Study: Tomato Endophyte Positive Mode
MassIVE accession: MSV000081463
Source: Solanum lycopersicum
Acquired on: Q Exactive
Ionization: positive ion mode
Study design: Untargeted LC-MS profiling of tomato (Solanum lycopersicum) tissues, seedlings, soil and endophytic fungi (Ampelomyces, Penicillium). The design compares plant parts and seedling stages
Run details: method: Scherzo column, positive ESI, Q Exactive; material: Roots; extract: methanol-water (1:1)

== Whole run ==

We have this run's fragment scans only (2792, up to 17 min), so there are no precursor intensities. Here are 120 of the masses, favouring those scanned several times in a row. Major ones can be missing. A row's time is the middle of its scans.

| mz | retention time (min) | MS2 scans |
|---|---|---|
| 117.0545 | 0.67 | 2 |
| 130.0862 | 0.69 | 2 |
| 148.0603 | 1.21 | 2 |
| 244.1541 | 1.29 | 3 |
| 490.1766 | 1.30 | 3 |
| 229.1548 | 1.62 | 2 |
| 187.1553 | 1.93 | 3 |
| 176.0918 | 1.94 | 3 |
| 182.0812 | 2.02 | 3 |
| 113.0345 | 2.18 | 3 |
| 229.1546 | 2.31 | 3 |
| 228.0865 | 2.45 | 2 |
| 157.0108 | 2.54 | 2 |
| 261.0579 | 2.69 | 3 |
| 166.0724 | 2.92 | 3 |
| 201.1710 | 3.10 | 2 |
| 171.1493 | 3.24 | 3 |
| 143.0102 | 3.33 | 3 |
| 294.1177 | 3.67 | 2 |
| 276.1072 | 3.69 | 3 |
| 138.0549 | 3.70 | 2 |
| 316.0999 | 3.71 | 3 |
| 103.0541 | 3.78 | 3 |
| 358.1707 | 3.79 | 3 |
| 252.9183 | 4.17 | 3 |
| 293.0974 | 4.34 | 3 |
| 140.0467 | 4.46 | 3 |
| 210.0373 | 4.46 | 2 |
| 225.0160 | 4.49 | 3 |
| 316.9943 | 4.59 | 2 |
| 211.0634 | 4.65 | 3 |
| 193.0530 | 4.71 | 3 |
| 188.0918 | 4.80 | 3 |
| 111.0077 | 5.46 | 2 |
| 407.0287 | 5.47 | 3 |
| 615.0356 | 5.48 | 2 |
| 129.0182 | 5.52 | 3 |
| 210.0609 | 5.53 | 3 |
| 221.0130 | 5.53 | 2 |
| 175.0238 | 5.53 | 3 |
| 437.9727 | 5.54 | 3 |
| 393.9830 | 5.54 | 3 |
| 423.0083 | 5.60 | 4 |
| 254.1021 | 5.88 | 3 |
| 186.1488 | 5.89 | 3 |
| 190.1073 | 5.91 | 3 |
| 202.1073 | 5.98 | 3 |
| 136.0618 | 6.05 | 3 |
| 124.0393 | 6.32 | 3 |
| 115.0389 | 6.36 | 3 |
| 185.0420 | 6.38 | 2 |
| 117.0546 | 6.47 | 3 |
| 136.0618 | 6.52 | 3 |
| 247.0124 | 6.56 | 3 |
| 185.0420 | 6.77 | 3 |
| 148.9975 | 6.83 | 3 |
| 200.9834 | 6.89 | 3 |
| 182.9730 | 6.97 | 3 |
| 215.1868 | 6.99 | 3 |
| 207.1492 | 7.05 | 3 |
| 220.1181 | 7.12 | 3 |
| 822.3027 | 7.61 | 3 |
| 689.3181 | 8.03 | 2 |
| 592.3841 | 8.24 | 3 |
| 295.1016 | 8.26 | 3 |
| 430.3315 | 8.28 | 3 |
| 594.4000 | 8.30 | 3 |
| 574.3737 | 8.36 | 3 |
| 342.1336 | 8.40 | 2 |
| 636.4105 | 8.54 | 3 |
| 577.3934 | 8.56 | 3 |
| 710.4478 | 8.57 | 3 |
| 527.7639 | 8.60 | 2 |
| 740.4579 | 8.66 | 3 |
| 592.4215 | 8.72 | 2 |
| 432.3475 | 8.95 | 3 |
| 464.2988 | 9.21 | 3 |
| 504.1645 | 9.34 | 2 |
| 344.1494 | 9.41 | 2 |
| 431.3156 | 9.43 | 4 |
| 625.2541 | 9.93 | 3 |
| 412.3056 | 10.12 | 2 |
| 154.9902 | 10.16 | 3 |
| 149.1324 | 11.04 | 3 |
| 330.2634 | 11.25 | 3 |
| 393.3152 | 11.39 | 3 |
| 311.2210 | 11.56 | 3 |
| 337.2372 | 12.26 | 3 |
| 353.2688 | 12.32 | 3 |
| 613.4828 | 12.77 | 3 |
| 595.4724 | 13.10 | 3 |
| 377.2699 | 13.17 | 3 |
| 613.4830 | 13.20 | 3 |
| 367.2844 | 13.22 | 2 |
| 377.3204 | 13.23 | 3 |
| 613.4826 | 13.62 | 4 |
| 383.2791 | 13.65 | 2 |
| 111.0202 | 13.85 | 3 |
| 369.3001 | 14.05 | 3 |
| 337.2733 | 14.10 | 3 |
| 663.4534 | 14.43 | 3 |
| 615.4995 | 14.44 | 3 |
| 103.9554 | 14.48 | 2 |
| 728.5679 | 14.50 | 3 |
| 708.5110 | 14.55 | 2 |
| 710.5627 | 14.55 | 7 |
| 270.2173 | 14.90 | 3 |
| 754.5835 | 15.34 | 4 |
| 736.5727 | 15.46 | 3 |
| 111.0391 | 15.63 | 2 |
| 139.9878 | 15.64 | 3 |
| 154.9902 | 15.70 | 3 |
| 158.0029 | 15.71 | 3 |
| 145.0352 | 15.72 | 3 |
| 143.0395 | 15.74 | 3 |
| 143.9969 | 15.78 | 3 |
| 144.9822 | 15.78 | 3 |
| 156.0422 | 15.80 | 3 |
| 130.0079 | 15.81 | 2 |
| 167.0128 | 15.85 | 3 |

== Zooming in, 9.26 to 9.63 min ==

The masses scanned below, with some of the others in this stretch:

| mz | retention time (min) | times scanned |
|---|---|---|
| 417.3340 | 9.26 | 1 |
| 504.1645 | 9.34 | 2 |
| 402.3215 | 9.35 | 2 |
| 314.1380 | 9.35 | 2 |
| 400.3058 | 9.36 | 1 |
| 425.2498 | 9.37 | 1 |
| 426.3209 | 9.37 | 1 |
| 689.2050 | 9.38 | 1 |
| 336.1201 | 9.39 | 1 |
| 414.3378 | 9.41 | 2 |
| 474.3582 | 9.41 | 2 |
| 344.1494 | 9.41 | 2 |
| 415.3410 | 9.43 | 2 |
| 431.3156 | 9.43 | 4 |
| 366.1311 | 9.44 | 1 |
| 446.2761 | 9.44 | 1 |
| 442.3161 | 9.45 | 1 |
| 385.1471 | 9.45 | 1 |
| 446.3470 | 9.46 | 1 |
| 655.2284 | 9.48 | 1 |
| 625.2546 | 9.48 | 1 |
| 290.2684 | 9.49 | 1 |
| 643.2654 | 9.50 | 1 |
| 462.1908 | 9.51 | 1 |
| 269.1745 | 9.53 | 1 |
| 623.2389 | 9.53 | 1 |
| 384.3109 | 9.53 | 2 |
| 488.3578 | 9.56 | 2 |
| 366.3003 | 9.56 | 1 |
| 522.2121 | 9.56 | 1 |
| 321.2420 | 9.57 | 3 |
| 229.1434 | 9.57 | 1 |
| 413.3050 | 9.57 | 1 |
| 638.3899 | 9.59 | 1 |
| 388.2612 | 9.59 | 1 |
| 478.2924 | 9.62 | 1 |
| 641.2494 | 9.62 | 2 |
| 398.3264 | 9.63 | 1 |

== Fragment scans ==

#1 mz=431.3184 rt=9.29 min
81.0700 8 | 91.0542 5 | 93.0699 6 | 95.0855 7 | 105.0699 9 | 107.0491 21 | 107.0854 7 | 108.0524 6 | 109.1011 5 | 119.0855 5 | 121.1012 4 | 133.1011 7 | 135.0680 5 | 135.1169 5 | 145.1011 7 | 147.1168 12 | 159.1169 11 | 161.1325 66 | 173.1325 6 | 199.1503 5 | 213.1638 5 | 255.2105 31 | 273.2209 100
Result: Formula candidates: C27H44ClN2+, score 0.15. Low-mass fragments fit 173.1325 C13H17+, 161.1325 C12H17+, 159.1169 C12H15+, 147.1168 C11H15+, 145.1011 C11H13+, 133.1011 C10H13+, 119.0855 C9H11+, 107.0854 C8H11+, 107.0491 C7H7O+, 105.0699 C8H9+, 95.0855 C7H11+, 93.0699 C7H9+, 81.0700 C6H9+.

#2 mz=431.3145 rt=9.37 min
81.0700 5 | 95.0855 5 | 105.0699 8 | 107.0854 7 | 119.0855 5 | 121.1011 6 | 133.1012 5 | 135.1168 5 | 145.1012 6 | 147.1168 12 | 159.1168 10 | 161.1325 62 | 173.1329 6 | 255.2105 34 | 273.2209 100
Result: Likely formula C27H42O4 ([M+H]+, ion C27H43O4+). Confidence 0.94. Likely class: Steroids and steroid derivatives.
Peaks:
  81.0700 C6H9+
  95.0855 C7H11+
  105.0699 C8H9+
  107.0854 C8H11+
  119.0855 C9H11+
  121.1011 C9H13+
  133.1012 C10H13+
  135.1168 C10H15+
  145.1012 C11H13+
  147.1168 C11H15+
  159.1168 C12H15+
  161.1325 C12H17+
  173.1329 C13H17+
  255.2105 C19H27+
  273.2209 C19H29O+

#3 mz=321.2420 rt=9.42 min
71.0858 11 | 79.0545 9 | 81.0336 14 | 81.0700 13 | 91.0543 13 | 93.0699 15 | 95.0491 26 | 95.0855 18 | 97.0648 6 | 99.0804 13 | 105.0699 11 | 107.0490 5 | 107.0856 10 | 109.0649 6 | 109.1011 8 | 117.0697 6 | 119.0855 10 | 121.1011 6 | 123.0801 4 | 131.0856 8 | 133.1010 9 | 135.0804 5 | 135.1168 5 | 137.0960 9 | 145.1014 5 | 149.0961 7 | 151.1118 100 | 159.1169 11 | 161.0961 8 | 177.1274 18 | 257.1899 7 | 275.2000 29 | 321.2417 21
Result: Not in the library, but it fragments like FA 18:3;O offset by +26.0157 = +C2H2. Formula C20H32O3, [M+H]+. Treat the relationship as a lead only.
Peaks:
  71.0858 C5H11+
  79.0545 C6H7+
  81.0336 C5H5O+
  81.0700 C6H9+
  91.0543 C7H7+
  93.0699 C7H9+
  95.0491 C6H7O+
  95.0855 C7H11+
  97.0648 C6H9O+
  99.0804 C6H11O+
  105.0699 C8H9+
  107.0490 C7H7O+
  107.0856 C8H11+
  109.0649 C7H9O+
  109.1011 C8H13+
  117.0697 C9H9+
  119.0855 C9H11+
  121.1011 C9H13+
  123.0801 C8H11O+
  131.0856 C10H11+
  133.1010 C10H13+
  135.0804 C9H11O+
  135.1168 C10H15+
  137.0960 C9H13O+
  145.1014 C11H13+
  149.0961 C10H13O+
  151.1118 C10H15O+
  159.1169 C12H15+
  161.0961 C11H13O+
  177.1274 C12H17O+
  321.2417 C20H33O3+ (precursor)

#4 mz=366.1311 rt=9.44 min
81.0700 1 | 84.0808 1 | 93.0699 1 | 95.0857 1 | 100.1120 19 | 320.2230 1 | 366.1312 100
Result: [M+Na]+ of C19H21NO5; best candidate, uncertain: n-feruloyl-3-methoxytyramine, COc1cc(C=CC(=O)NCCc2ccc(O)c(OC)c2)ccc1O. Another ion of the same compound would help confirm this. Confidence 0.65.
Peaks:
  81.0700 C6H9+
  84.0808 C5H10N+
  93.0699 C7H9+
  95.0857 C7H11+
  100.1120 C6H14N+
  366.1312 C19H21NNaO5+ (precursor)

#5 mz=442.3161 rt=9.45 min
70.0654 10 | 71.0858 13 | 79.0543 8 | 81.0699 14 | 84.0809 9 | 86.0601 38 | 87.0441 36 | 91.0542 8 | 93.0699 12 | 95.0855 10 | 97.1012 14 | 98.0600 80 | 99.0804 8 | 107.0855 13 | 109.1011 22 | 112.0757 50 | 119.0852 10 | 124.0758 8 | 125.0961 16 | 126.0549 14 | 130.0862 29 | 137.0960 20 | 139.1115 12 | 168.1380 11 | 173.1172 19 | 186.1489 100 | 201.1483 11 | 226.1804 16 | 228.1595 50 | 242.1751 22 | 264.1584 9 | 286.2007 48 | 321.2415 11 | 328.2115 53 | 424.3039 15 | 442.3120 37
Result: Best ion formula, uncertain: C24H44NO6+. Confidence 0.70.
Peaks:
  70.0654 C4H8N+
  71.0858 C5H11+
  79.0543 C6H7+
  81.0699 C6H9+
  84.0809 C5H10N+
  86.0601 C4H8NO+
  87.0441 C4H7O2+
  91.0542 C7H7+
  93.0699 C7H9+
  95.0855 C7H11+
  97.1012 C7H13+
  98.0600 C5H8NO+
  99.0804 C6H11O+
  107.0855 C8H11+
  109.1011 C8H13+
  112.0757 C6H10NO+
  119.0852 C9H11+
  124.0758 C7H10NO+
  125.0961 C8H13O+
  126.0549 C6H8NO2+
  130.0862 C6H12NO2+
  137.0960 C9H13O+
  139.1115 C9H15O+
  168.1380 C10H18NO+
  173.1172 C9H17O3+
  186.1489 C10H20NO2+
  201.1483 C11H21O3+
  226.1804 C13H24NO2+
  228.1595 C12H22NO3+
  242.1751 C13H24NO3+
  286.2007 C15H28NO4+
  321.2415 C20H33O3+
  328.2115 C17H30NO5+
  424.3039 C24H42NO5+ (H2O lost)
  442.3120 C24H44NO6+ (precursor)

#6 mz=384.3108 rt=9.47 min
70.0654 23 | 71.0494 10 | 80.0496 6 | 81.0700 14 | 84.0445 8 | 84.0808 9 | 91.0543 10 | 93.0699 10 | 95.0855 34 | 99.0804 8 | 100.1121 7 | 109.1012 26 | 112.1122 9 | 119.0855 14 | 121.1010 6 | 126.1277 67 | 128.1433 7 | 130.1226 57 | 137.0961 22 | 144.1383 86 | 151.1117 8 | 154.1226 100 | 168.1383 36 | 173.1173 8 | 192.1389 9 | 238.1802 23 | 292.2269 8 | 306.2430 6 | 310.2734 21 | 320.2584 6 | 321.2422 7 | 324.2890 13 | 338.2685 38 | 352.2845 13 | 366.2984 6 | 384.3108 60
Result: Composition C22H42NO4+; not identified further. Confidence 0.96.
Peaks:
  70.0654 C4H8N+
  71.0494 C4H7O+
  80.0496 C5H6N+
  81.0700 C6H9+
  84.0445 C4H6NO+
  84.0808 C5H10N+
  91.0543 C7H7+
  93.0699 C7H9+
  95.0855 C7H11+
  99.0804 C6H11O+
  100.1121 C6H14N+
  109.1012 C8H13+
  112.1122 C7H14N+
  119.0855 C9H11+
  121.1010 C9H13+
  126.1277 C8H16N+
  128.1433 C8H18N+
  130.1226 C7H16NO+
  137.0961 C9H13O+
  144.1383 C8H18NO+
  151.1117 C10H15O+
  154.1226 C9H16NO+
  168.1383 C10H18NO+
  173.1173 C9H17O3+
  192.1389 C12H18NO+
  238.1802 C14H24NO2+
  306.2430 C19H32NO2+
  310.2734 C19H36NO2+ (C3H6O2 lost)
  320.2584 C20H34NO2+
  321.2422 C20H33O3+
  324.2890 C20H38NO2+ (C2H4O2 lost)
  338.2685 C20H36NO3+ (C2H6O lost)
  352.2845 C21H38NO3+ (CH4O lost)
  384.3108 C22H42NO4+ (precursor)

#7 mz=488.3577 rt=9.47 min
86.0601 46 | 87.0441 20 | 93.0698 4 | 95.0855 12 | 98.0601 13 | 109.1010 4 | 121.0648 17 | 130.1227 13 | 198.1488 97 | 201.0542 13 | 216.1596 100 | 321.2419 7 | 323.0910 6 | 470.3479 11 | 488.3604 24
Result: Best ion formula, uncertain: C26H50NO7+. Confidence 0.74.
Peaks:
  86.0601 C4H8NO+
  87.0441 C4H7O2+
  93.0698 C7H9+
  95.0855 C7H11+
  98.0601 C5H8NO+
  109.1010 C8H13+
  121.0648 C8H9O+
  130.1227 C7H16NO+
  198.1488 C11H20NO2+
  201.0542 C12H9O3+
  216.1596 C11H22NO3+
  470.3479 C26H48NO6+ (H2O lost)
  488.3604 C26H50NO7+ (precursor)

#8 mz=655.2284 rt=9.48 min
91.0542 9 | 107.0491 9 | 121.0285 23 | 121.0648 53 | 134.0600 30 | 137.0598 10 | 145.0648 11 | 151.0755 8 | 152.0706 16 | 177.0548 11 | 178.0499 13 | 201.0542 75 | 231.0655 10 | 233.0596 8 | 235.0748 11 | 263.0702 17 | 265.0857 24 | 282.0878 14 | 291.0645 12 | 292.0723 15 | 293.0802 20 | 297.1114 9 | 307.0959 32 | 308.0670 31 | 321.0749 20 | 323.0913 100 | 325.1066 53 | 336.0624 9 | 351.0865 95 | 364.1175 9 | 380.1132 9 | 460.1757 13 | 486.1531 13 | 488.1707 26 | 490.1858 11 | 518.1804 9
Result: Best ion formula, uncertain: C36H35N2O10+. Confidence 0.80. Likely class: 2-arylbenzofuran flavonoids.
Peaks:
  91.0542 C7H7+
  107.0491 C7H7O+
  121.0285 C7H5O2+
  121.0648 C8H9O+
  134.0600 C8H8NO+
  137.0598 C8H9O2+
  145.0648 C10H9O+
  151.0755 C9H11O2+
  152.0706 C8H10NO2+
  177.0548 C10H9O3+
  178.0499 C9H8NO3+
  201.0542 C12H9O3+
  231.0655 C13H11O4+
  233.0596 C16H9O2+
  235.0748 C16H11O2+
  263.0702 C17H11O3+
  265.0857 C17H13O3+
  282.0878 C17H14O4+•
  291.0645 C18H11O4+
  292.0723 C18H12O4+•
  293.0802 C18H13O4+
  297.1114 C18H17O4+
  307.0959 C19H15O4+
  308.0670 C18H12O5+•
  321.0749 C19H13O5+
  323.0913 C19H15O5+
  325.1066 C19H17O5+
  351.0865 C20H15O6+
  364.1175 C21H18NO5+
  380.1132 C21H18NO6+
  460.1757 C27H26NO6+
  486.1531 C28H24NO7+
  488.1707 C28H26NO7+
  490.1858 C28H28NO7+
  518.1804 C29H28NO8+

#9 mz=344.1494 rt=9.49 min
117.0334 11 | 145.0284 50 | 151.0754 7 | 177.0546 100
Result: Comes out with scan 4, and together they fit one molecule, C19H21NO5, as [M+Na]+ there and [M+H]+ here. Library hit: n-feruloyl-3-methoxytyramine; C19H21NO5; [M+H]+; COc1cc(C=CC(O)=NCCc2ccc(O)c(OC)c2)ccc1O. Compound class: Cinnamic acids and derivatives.
Peaks:
  117.0334 C8H5O+
  145.0284 C9H5O2+
  151.0754 C9H11O2+
  177.0546 C10H9O3+

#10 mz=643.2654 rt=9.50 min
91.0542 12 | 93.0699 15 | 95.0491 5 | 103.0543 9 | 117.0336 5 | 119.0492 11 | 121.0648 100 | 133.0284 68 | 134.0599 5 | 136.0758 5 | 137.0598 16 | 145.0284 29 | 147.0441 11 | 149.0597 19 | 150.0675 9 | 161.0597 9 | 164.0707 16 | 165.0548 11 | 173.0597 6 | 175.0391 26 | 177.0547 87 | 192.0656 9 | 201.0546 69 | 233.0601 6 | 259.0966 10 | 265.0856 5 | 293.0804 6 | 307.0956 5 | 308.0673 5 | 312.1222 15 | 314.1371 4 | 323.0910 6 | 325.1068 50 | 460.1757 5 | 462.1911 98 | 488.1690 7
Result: [M+H]+ of C36H38N2O9; best candidate, uncertain: Cannabisin E, COc1cc(C(O)C(Oc2ccc(C=CC(=O)NCCc3ccc(O)cc3)cc2OC)C(=O)NCCc2ccc(O)cc2)ccc1O. Confidence 0.59.
Peaks:
  91.0542 C7H7+
  93.0699 C7H9+
  95.0491 C6H7O+
  103.0543 C8H7+
  117.0336 C8H5O+
  119.0492 C8H7O+
  121.0648 C8H9O+
  133.0284 C8H5O2+
  134.0599 C8H8NO+
  136.0758 C8H10NO+
  137.0598 C8H9O2+
  145.0284 C9H5O2+
  147.0441 C9H7O2+
  149.0597 C9H9O2+
  161.0597 C10H9O2+
  164.0707 C9H10NO2+
  165.0548 C9H9O3+
  173.0597 C11H9O2+
  175.0391 C10H7O3+
  177.0547 C10H9O3+
  192.0656 C10H10NO3+
  201.0546 C12H9O3+
  233.0601 C16H9O2+
  259.0966 C15H15O4+
  265.0856 C17H13O3+
  293.0804 C18H13O4+
  307.0956 C19H15O4+
  312.1222 C18H18NO4+
  323.0910 C19H15O5+
  325.1068 C19H17O5+
  460.1757 C27H26NO6+
  462.1911 C27H28NO6+
  488.1690 C28H26NO7+
Possible structures for C36H38N2O9 [M+H]+ (probability):
  Cannabisin E, COc1cc(C(O)C(Oc2ccc(C=CC(=O)NCCc3ccc(O)cc3)cc2OC)C(=O)NCCc2ccc(O)cc2)ccc1O, p=0.59
  COc1cc(C=CC(=O)NCCc2ccc(O)cc2)cc(OC(C(=O)NCCc2ccc(O)cc2)C(O)c2ccc(O)c(OC)c2)c1, p=0.11
  not listed, p=0.30

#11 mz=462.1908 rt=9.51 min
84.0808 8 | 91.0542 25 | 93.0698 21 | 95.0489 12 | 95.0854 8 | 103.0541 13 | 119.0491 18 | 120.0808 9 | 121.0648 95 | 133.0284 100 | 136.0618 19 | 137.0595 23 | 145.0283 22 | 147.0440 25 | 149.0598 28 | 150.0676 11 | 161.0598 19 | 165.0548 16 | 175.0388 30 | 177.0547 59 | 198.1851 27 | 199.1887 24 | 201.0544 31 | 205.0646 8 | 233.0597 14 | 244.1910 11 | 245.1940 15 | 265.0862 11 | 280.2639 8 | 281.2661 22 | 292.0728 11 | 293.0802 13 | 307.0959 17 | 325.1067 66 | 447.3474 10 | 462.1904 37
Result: Composition C27H28NO6+; not identified further. Confidence 1.00.
Peaks:
  84.0808 C5H10N+
  91.0542 C7H7+
  93.0698 C7H9+
  95.0489 C6H7O+
  95.0854 C7H11+
  103.0541 C8H7+
  119.0491 C8H7O+
  120.0808 C8H10N+
  121.0648 C8H9O+
  133.0284 C8H5O2+
  137.0595 C8H9O2+
  145.0283 C9H5O2+
  147.0440 C9H7O2+
  149.0598 C9H9O2+
  150.0676 C9H10O2+•
  161.0598 C10H9O2+
  165.0548 C9H9O3+
  175.0388 C10H7O3+
  177.0547 C10H9O3+
  201.0544 C12H9O3+
  205.0646 C15H9O+
  233.0597 C16H9O2+
  265.0862 C17H13O3+
  292.0728 C18H12O4+•
  293.0802 C18H13O4+
  307.0959 C19H15O4+
  325.1067 C19H17O5+
  462.1904 C27H28NO6+ (precursor)

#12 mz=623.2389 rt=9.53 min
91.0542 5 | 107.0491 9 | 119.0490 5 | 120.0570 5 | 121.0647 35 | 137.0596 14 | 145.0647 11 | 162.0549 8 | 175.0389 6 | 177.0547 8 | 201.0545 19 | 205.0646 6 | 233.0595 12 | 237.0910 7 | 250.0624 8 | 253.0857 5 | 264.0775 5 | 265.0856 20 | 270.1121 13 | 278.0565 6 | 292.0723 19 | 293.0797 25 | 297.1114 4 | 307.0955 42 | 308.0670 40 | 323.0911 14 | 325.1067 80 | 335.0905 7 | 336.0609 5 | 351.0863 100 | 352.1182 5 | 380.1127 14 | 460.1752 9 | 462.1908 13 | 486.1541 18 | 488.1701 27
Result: Likely formula C36H34N2O8 ([M+H]+, ion C36H35N2O8+). Confidence 0.98.
Peaks:
  91.0542 C7H7+
  107.0491 C7H7O+
  119.0490 C8H7O+
  121.0647 C8H9O+
  137.0596 C8H9O2+
  145.0647 C10H9O+
  162.0549 C9H8NO2+
  175.0389 C10H7O3+
  177.0547 C10H9O3+
  201.0545 C12H9O3+
  205.0646 C15H9O+
  233.0595 C16H9O2+
  237.0910 C16H13O2+
  253.0857 C16H13O3+
  265.0856 C17H13O3+
  270.1121 C16H16NO3+
  292.0723 C18H12O4+•
  293.0797 C18H13O4+
  297.1114 C18H17O4+
  307.0955 C19H15O4+
  308.0670 C18H12O5+•
  323.0911 C19H15O5+
  325.1067 C19H17O5+
  335.0905 C20H15O5+
  351.0863 C20H15O6+
  352.1182 C20H18NO5+
  380.1127 C21H18NO6+
  460.1752 C27H26NO6+
  462.1908 C27H28NO6+
  486.1541 C28H24NO7+
  488.1701 C28H26NO7+

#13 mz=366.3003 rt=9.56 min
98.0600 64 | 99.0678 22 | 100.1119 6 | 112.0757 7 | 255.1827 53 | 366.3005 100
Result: Best ion formula, uncertain: C22H40NO3+. Confidence 0.78.
Peaks:
  98.0600 C5H8NO+
  100.1119 C6H14N+
  112.0757 C6H10NO+
  366.3005 C22H40NO3+ (precursor)

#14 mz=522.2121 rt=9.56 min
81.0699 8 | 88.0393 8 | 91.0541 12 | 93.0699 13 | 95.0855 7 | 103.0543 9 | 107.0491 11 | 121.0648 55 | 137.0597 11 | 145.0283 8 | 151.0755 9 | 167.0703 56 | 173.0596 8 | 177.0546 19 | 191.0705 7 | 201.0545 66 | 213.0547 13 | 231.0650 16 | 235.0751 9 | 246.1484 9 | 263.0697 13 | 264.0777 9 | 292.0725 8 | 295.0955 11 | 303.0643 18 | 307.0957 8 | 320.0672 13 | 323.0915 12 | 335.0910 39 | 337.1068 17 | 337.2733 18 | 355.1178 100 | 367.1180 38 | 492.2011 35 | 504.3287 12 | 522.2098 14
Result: Likely formula C29H31NO8 ([M+H]+, ion C29H32NO8+). Confidence 0.95.
Peaks:
  81.0699 C6H9+
  88.0393 C3H6NO2+
  91.0541 C7H7+
  93.0699 C7H9+
  95.0855 C7H11+
  103.0543 C8H7+
  107.0491 C7H7O+
  121.0648 C8H9O+
  137.0597 C8H9O2+
  145.0283 C9H5O2+
  151.0755 C9H11O2+
  167.0703 C9H11O3+
  173.0596 C11H9O2+
  177.0546 C10H9O3+
  191.0705 C11H11O3+
  201.0545 C12H9O3+
  213.0547 C13H9O3+
  231.0650 C13H11O4+
  235.0751 C16H11O2+
  246.1484 C15H20NO2+
  263.0697 C17H11O3+
  295.0955 C18H15O4+
  303.0643 C19H11O4+
  307.0957 C19H15O4+
  320.0672 C19H12O5+•
  323.0915 C19H15O5+
  335.0910 C20H15O5+
  337.1068 C20H17O5+
  355.1178 C20H19O6+
  367.1180 C21H19O6+
  492.2011 C28H30NO7+ (CH2O lost)
  522.2098 C29H32NO8+ (precursor)
Possible structures for C29H31NO8 [M+H]+ (probability):
  COc1cc(C2Oc3c(OC)cc(C=CC(=O)NCCc4ccc(O)cc4)cc3C2CO)cc(OC)c1O (in silico), p=0.22
  not listed, p=0.78

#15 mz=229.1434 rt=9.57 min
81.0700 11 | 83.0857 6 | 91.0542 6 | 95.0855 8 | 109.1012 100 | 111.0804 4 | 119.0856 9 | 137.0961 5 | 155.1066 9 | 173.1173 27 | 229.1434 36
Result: Likely formula C12H20O4 ([M+H]+, ion C12H21O4+). Confidence 0.92.
Peaks:
  81.0700 C6H9+
  83.0857 C6H11+
  91.0542 C7H7+
  95.0855 C7H11+
  109.1012 C8H13+
  111.0804 C7H11O+
  119.0856 C9H11+
  137.0961 C9H13O+ (C3H8O3 lost)
  155.1066 C9H15O2+ (C3H6O2 lost)
  173.1173 C9H17O3+ (C3H4O lost)
  229.1434 C12H21O4+ (precursor)

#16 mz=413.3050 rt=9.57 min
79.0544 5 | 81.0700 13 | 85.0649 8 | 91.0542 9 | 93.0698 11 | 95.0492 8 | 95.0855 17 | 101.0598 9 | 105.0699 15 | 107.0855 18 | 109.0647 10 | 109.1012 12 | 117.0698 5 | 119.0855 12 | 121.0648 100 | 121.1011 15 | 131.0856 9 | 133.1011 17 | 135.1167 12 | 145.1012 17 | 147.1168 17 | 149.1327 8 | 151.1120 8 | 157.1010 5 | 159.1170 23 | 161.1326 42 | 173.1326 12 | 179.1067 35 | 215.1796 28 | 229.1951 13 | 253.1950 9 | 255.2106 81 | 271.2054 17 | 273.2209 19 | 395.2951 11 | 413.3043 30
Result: Composition C27H41O3+; not identified further. Confidence 0.99.
Peaks:
  79.0544 C6H7+
  81.0700 C6H9+
  85.0649 C5H9O+
  91.0542 C7H7+
  93.0698 C7H9+
  95.0492 C6H7O+
  95.0855 C7H11+
  101.0598 C5H9O2+
  105.0699 C8H9+
  107.0855 C8H11+
  109.0647 C7H9O+
  109.1012 C8H13+
  117.0698 C9H9+
  119.0855 C9H11+
  121.0648 C8H9O+
  121.1011 C9H13+
  131.0856 C10H11+
  133.1011 C10H13+
  135.1167 C10H15+
  145.1012 C11H13+
  147.1168 C11H15+
  149.1327 C11H17+
  151.1120 C10H15O+
  157.1010 C12H13+
  159.1170 C12H15+
  161.1326 C12H17+
  173.1326 C13H17+
  179.1067 C11H15O2+
  215.1796 C16H23+
  229.1951 C17H25+
  253.1950 C19H25+
  255.2106 C19H27+
  271.2054 C19H27O+
  273.2209 C19H29O+
  395.2951 C27H39O2+ (H2O lost)
  413.3043 C27H41O3+ (precursor)

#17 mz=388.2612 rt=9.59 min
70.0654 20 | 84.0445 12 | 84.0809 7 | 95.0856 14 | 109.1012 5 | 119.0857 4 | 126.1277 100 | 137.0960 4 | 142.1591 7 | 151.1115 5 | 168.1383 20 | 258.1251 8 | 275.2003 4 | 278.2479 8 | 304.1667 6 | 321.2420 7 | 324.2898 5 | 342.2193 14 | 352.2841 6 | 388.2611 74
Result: Formula candidates: C20H39NO4P+, score 0.27. Losses from the precursor: C2H6O to 342.2193. Low-mass fragments fit 168.1383 C10H18NO+, 142.1591 C9H20N+, 126.1277 C8H16N+, 95.0856 C7H11+, 84.0809 C5H10N+, 84.0445 C4H6NO+, 70.0654 C4H8N+.

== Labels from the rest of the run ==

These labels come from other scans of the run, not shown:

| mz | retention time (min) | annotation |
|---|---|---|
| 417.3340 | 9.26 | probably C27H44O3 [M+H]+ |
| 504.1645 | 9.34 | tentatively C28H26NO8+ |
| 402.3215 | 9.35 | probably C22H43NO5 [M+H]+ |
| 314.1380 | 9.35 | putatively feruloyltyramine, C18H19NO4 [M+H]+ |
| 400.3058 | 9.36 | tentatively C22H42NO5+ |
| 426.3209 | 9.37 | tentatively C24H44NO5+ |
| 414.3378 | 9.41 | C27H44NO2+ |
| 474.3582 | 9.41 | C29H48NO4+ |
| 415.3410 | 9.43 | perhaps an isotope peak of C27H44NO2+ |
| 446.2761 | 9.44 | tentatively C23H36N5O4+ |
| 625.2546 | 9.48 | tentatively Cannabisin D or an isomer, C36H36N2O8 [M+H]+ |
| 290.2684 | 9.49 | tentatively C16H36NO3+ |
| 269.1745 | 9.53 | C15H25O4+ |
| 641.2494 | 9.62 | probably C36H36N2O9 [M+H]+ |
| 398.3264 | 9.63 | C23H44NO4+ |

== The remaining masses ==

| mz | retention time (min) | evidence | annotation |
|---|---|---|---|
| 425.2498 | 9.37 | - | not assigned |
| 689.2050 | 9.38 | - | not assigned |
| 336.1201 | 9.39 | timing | probably [M+Na]+ of the molecule that gives 314.1380 (putatively feruloyltyramine) |
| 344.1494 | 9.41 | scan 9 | putatively n-feruloyl-3-methoxytyramine, C19H21NO5 [M+H]+ |
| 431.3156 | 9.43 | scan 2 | probably C27H42O4 [M+H]+ |
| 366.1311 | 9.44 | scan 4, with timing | probably [M+Na]+ of the molecule that gives 344.1494 (putatively n-feruloyl-3-methoxytyramine) |
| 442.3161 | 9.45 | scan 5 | tentatively C24H44NO6+ |
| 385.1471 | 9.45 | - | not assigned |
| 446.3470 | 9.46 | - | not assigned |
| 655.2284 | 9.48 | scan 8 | tentatively C36H35N2O10+ |
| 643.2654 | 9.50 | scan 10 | tentatively Cannabisin E, C36H38N2O9 [M+H]+ |
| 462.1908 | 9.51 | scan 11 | C27H28NO6+ |
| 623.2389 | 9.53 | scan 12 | probably C36H34N2O8 [M+H]+ |
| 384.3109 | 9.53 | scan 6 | C22H42NO4+ |
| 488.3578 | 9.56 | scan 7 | tentatively C26H50NO7+ |
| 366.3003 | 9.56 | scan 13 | tentatively C22H40NO3+ |
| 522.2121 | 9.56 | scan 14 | probably C29H31NO8 [M+H]+ |
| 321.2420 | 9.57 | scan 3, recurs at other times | probably C20H32O3 [M+H]+ (perhaps background, or a peak's tail) |
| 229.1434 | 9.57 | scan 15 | probably C12H20O4 [M+H]+ |
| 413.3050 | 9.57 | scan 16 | C27H41O3+ |
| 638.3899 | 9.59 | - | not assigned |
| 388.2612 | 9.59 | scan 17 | not assigned |
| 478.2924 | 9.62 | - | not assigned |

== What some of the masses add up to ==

- At 9.35 min, 2 masses probably come from one molecule, putatively feruloyltyramine (C18H19NO4): 314.1380 [M+H]+ and 336.1201 [M+Na]+.
- At 9.41 min, 2 masses probably come from one molecule, putatively n-feruloyl-3-methoxytyramine (C19H21NO5): 344.1494 [M+H]+ and 366.1311 [M+Na]+.